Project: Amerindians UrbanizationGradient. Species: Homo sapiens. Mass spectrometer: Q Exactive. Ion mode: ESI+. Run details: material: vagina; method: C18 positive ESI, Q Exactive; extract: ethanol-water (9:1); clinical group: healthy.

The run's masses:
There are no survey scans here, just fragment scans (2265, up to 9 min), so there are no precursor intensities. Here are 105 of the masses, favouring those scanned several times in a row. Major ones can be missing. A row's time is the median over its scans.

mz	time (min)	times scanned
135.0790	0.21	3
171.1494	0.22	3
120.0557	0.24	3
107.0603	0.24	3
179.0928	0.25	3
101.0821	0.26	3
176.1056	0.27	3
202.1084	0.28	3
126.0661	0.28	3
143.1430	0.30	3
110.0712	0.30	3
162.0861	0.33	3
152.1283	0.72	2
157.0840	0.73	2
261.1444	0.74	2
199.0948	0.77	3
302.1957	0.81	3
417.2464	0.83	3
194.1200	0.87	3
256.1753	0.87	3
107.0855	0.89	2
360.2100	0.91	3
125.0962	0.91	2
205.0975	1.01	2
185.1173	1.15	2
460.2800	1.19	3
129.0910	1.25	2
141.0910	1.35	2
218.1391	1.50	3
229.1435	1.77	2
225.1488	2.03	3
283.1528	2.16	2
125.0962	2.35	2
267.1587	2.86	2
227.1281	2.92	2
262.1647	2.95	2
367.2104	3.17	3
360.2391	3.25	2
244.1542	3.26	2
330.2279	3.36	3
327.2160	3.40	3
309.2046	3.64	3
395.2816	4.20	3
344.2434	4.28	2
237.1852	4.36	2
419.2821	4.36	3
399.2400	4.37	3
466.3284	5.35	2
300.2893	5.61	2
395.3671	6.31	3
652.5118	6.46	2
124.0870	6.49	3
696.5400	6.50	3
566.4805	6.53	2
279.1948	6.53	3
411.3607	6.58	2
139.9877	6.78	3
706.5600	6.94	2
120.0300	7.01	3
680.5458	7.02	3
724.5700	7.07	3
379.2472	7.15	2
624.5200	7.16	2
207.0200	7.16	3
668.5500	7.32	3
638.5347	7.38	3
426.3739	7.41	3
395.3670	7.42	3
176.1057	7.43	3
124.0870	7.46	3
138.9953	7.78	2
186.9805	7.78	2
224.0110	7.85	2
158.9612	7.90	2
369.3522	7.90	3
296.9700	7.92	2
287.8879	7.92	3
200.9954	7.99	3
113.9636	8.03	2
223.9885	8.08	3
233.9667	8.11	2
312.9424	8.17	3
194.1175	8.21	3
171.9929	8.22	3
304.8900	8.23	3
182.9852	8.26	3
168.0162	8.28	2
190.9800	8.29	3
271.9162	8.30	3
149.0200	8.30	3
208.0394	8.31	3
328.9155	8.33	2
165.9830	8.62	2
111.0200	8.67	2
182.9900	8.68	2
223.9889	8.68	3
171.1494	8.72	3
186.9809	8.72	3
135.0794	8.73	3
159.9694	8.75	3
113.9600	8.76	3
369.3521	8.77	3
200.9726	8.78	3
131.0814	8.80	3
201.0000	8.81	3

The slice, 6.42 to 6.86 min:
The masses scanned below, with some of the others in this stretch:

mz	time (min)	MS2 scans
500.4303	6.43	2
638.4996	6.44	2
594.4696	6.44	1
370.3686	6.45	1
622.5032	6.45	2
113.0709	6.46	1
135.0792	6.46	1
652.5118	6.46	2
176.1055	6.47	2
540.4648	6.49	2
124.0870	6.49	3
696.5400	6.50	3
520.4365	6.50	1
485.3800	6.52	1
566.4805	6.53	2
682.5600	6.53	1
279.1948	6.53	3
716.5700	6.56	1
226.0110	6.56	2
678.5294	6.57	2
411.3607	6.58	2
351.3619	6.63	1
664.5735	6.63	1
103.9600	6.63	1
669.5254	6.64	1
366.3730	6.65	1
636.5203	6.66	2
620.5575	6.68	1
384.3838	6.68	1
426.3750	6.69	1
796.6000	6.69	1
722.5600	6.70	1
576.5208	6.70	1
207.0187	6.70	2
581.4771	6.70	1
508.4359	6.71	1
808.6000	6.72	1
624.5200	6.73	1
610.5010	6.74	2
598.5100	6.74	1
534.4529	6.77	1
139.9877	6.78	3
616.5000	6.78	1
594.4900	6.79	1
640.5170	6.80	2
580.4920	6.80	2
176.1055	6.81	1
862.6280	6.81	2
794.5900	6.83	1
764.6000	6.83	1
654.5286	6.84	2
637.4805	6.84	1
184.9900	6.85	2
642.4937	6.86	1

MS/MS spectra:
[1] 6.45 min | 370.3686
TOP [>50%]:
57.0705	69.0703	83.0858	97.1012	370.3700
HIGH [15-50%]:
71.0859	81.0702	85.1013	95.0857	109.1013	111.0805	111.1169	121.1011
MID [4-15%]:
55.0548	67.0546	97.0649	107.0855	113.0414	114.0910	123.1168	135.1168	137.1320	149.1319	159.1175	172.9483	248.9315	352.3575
Fragment formulas: 97.1012 C7H13+, 83.0858 C6H11+, 81.0702 C6H9+, 71.0859 C5H11+, 69.0703 C5H9+, 57.0705 C4H9+. Composition C23H48NO2+; not identified further. (p = 0.96) Class: Fatty Acyls.

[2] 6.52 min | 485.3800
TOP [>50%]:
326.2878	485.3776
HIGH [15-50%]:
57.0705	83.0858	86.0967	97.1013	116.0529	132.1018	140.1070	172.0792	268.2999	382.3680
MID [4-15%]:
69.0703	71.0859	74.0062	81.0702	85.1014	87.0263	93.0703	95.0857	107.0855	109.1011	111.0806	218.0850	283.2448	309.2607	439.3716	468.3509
Assigned product ions: 326.2878 C20H40NS+, 172.0792 C8H14NOS+, 86.0967 C5H12N+. Ion C27H53N2O3S+, likely [M+H]+ of C27H52N2O3S; structure open. (p = 0.96) Class: Carboxylic acids and derivatives.

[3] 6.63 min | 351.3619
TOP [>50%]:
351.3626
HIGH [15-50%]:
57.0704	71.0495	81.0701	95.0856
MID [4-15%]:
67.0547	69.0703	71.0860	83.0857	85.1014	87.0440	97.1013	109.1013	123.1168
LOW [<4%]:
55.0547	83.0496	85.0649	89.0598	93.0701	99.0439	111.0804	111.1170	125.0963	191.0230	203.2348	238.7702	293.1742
Peaks explained: 95.0856 C7H11+, 71.0495 C4H7O+, 57.0704 C4H9+. Ion formula probably C24H47O+. (p = 0.66).
Candidates for C24H48O2 [M+H-H2O]+, with the chance of each:
CCCCCCCCCCCCCCCCCCCCC(=O)CCCO (in silico): 0.08
CCCCCCCCCCCCCCCCCCC(O)CC(=O)CCC (in silico): 0.03
none of these: 0.89

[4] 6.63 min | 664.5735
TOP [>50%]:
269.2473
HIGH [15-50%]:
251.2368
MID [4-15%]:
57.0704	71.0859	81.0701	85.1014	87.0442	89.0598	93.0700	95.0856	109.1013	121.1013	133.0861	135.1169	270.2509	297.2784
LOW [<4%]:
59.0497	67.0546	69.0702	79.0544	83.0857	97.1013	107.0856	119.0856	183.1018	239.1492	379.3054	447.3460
Low-mass fragments fit 89.0598 C4H9O2+, 87.0442 C4H7O2+, 81.0701 C6H9+, 71.0859 C5H11+, 57.0704 C4H9+. Tentative formulas, best first: C37H78NO8+ 0.29.

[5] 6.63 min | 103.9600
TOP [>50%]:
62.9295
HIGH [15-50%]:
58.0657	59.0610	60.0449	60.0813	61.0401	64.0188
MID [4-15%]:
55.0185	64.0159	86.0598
Unknown.

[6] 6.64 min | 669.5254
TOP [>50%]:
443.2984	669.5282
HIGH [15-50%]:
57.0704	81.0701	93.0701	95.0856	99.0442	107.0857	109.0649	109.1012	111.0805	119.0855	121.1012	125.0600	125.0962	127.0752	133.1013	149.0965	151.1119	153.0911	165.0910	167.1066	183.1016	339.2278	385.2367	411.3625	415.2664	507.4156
Low-mass fragments fit 111.0805 C7H11O+, 99.0442 C5H7O2+, 95.0856 C7H11+, 93.0701 C7H9+, 81.0701 C6H9+.

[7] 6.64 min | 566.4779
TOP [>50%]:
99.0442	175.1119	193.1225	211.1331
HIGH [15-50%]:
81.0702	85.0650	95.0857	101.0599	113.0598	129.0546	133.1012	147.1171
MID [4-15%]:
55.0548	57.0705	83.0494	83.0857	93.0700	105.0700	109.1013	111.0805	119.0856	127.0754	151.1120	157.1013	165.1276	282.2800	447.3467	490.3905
Tentative formulas, best first: C34H64NO5+ 0.86. Top candidate: [M+NH4]+ of C34H60O5. Assuming C34H64NO5+: fragments: 211.1331 C12H19O3+, 193.1225 C12H17O2+, 175.1119 C12H15O+, 99.0442 C5H7O2+.

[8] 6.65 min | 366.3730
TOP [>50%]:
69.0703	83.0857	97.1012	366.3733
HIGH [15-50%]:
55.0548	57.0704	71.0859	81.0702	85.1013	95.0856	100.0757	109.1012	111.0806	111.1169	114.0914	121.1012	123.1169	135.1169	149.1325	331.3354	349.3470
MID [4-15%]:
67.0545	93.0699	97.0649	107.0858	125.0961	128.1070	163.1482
Peaks explained: 97.1012 C7H13+, 83.0857 C6H11+, 69.0703 C5H9+. Composition C24H48NO+; not identified further. (p = 1.00) Class: Fatty Acyls.

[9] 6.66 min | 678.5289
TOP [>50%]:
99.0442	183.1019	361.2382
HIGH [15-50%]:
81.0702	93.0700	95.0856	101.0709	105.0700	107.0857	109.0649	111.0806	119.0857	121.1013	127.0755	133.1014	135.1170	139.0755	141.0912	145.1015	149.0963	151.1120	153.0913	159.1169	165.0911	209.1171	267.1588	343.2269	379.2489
Assigned ions: 361.2382 C22H33O4+, 183.1019 C10H15O3+, 145.1015 C11H13+, 99.0442 C5H7O2+. Ion C40H72NO7+, likely [M+NH4]+ of C40H68O7; structure open. (p = 0.71)

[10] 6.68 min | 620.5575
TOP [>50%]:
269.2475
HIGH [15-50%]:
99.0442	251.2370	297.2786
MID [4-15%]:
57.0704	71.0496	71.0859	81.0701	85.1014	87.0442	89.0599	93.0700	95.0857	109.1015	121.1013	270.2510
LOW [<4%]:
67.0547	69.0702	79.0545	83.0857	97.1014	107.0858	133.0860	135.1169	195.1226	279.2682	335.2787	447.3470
Low-mass fragments fit 99.0442 C5H7O2+, 95.0857 C7H11+, 89.0599 C4H9O2+, 87.0442 C4H7O2+, 71.0859 C5H11+.

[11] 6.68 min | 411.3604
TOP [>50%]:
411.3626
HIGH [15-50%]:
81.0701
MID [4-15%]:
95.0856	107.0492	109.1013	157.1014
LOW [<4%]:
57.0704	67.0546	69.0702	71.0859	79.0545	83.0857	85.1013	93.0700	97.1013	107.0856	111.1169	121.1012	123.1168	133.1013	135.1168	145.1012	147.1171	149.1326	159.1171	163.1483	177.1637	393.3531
Fragment formulas: 157.1014 C12H13+, 107.0492 C7H7O+, 95.0856 C7H11+, 81.0701 C6H9+. Ion C29H47O+, likely [M+H]+ of C29H46O; structure open. (p = 0.81). Class: Steroids and steroid derivatives.
Candidates, with the chance of each:
Stigmasta-3,5-dien-7-one, CCC(CCC(C)C1CCC2C3C(=O)C=C4C=CCCC4(C)C3CCC12C)C(C)C as [M+H]+: 0.32
CCC(CCC(C)C1CCC2C3C(=O)C=C4CC(O)CCC4(C)C3CCC12C)C(C)C as [M+H-H2O]+: 0.06
Stigmasta-4,6-dien-3-one, CCC(CCC(C)C1CCC2C3C=CC4=CC(=O)CCC4(C)C3CCC12C)C(C)C as [M+H]+: 0.04
none of these: 0.58

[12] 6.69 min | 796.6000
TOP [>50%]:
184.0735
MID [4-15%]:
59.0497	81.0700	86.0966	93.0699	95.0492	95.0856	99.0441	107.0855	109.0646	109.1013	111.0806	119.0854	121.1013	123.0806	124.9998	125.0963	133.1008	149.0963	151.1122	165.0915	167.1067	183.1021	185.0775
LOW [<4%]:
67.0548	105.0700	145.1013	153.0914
Low-mass fragments fit 107.0855 C8H11+, 95.0856 C7H11+, 93.0699 C7H9+, 86.0966 C5H12N+, 81.0700 C6H9+.

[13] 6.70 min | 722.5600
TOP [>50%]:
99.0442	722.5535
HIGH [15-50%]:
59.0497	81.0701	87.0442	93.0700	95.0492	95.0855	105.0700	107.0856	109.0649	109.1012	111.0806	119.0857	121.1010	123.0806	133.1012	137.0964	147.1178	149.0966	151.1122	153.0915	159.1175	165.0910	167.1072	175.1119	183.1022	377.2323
Low-mass fragments fit 151.1122 C10H15O+, 99.0442 C5H7O2+, 93.0700 C7H9+, 87.0442 C4H7O2+, 81.0701 C6H9+. Tentative formulas, best first: C42H76NO8+ 0.24.

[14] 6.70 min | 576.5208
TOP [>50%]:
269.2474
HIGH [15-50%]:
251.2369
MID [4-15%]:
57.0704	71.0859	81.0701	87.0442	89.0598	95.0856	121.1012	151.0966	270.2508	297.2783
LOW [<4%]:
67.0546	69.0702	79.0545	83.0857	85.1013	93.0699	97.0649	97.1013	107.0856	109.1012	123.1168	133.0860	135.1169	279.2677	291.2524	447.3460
Tentative formulas, best first: C33H70NO6+ 0.79. Top candidate: [M+NH4]+ of C33H66O6. Assuming C33H70NO6+: fragments: 297.2783 C19H37O2+, 269.2474 C17H33O2+, 251.2369 C17H31O+, 95.0856 C7H11+, 87.0442 C4H7O2+, 57.0704 C4H9+.

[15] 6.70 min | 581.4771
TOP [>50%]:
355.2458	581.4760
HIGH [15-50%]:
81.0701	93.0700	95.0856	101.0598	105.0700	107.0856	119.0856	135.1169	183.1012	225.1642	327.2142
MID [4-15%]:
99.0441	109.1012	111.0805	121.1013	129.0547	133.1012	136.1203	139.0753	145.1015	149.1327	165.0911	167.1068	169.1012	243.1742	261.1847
Low-mass fragments fit 135.1169 C10H15+, 119.0856 C9H11+, 107.0856 C8H11+, 101.0598 C5H9O2+, 81.0701 C6H9+.

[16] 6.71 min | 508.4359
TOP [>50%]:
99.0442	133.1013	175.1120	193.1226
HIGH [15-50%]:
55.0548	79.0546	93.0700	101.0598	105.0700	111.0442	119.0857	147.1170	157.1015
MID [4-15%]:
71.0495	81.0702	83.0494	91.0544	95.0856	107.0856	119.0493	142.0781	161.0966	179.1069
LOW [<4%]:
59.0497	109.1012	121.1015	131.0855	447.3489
Ion formula probably C31H58NO4+. This scan alone may not settle the call. (p = 0.82)

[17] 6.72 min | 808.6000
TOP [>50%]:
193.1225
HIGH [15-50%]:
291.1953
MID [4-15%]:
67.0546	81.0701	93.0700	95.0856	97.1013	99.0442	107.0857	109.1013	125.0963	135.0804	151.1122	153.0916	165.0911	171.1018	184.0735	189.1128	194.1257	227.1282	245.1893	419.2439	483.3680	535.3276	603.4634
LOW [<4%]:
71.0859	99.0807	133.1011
Low-mass fragments fit 109.1013 C8H13+, 107.0857 C8H11+, 95.0856 C7H11+, 81.0701 C6H9+.

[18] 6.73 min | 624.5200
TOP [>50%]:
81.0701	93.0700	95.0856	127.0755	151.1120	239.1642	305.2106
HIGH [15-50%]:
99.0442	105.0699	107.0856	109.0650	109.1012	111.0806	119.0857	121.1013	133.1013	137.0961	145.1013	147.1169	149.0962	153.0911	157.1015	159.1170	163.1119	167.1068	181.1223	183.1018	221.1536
Ion formula probably C37H70NO6+. (p = 0.60)

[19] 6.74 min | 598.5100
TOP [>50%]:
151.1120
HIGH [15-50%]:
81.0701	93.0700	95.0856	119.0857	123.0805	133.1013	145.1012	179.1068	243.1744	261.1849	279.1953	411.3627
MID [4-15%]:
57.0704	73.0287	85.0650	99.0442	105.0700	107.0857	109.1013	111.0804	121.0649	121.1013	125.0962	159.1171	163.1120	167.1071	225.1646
Low-mass fragments fit 151.1120 C10H15O+, 119.0857 C9H11+, 95.0856 C7H11+, 93.0700 C7H9+, 81.0701 C6H9+.

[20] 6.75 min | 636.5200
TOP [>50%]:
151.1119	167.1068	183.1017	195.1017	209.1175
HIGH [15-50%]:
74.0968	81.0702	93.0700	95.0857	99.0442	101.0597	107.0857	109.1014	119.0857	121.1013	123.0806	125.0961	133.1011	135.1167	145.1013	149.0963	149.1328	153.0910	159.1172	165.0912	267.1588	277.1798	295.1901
Ion formula probably C38H70NO6+. This ion alone may not settle the call. (p = 0.79)

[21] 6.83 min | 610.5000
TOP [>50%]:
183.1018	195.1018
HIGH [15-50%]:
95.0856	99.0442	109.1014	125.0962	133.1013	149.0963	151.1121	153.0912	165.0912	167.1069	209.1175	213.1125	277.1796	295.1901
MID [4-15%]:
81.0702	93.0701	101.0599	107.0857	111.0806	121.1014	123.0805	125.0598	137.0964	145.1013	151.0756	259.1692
Low-mass fragments fit 151.1121 C10H15O+, 149.0963 C10H13O+, 109.1014 C8H13+, 99.0442 C5H7O2+, 95.0856 C7H11+.

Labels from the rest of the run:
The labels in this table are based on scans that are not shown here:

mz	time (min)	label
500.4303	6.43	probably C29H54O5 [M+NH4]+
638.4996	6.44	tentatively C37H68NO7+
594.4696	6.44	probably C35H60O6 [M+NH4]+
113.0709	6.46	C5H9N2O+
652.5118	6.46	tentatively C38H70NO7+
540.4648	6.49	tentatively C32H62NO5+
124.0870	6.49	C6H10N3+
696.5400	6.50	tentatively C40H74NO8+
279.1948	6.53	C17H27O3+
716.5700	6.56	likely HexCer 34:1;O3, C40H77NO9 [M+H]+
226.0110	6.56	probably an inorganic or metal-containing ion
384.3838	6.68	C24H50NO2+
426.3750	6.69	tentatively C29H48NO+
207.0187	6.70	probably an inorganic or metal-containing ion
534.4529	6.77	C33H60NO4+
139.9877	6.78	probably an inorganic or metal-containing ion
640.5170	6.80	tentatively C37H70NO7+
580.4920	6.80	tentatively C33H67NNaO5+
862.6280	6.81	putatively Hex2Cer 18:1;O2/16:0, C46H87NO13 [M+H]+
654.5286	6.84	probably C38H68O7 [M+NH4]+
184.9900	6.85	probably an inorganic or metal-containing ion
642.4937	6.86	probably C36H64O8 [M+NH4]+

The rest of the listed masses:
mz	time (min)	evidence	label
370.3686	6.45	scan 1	C23H48NO2+
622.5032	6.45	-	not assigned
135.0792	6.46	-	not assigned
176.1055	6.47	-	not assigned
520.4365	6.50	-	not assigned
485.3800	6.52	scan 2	probably C27H52N2O3S [M+H]+
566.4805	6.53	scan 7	not assigned
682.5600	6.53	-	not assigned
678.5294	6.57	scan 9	probably C40H68O7 [M+NH4]+
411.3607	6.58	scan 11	probably C29H46O [M+H]+
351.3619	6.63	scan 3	tentatively C24H47O+
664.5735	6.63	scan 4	not assigned
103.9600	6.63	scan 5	not assigned
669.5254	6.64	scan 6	not assigned
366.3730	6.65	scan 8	C24H48NO+
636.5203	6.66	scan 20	tentatively C38H70NO6+
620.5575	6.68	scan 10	not assigned
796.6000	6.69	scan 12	not assigned
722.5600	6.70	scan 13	not assigned
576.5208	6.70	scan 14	not assigned
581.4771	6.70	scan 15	not assigned
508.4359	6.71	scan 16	tentatively C31H58NO4+
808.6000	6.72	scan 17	not assigned
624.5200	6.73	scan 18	tentatively C37H70NO6+
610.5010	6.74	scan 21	not assigned
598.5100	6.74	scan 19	not assigned
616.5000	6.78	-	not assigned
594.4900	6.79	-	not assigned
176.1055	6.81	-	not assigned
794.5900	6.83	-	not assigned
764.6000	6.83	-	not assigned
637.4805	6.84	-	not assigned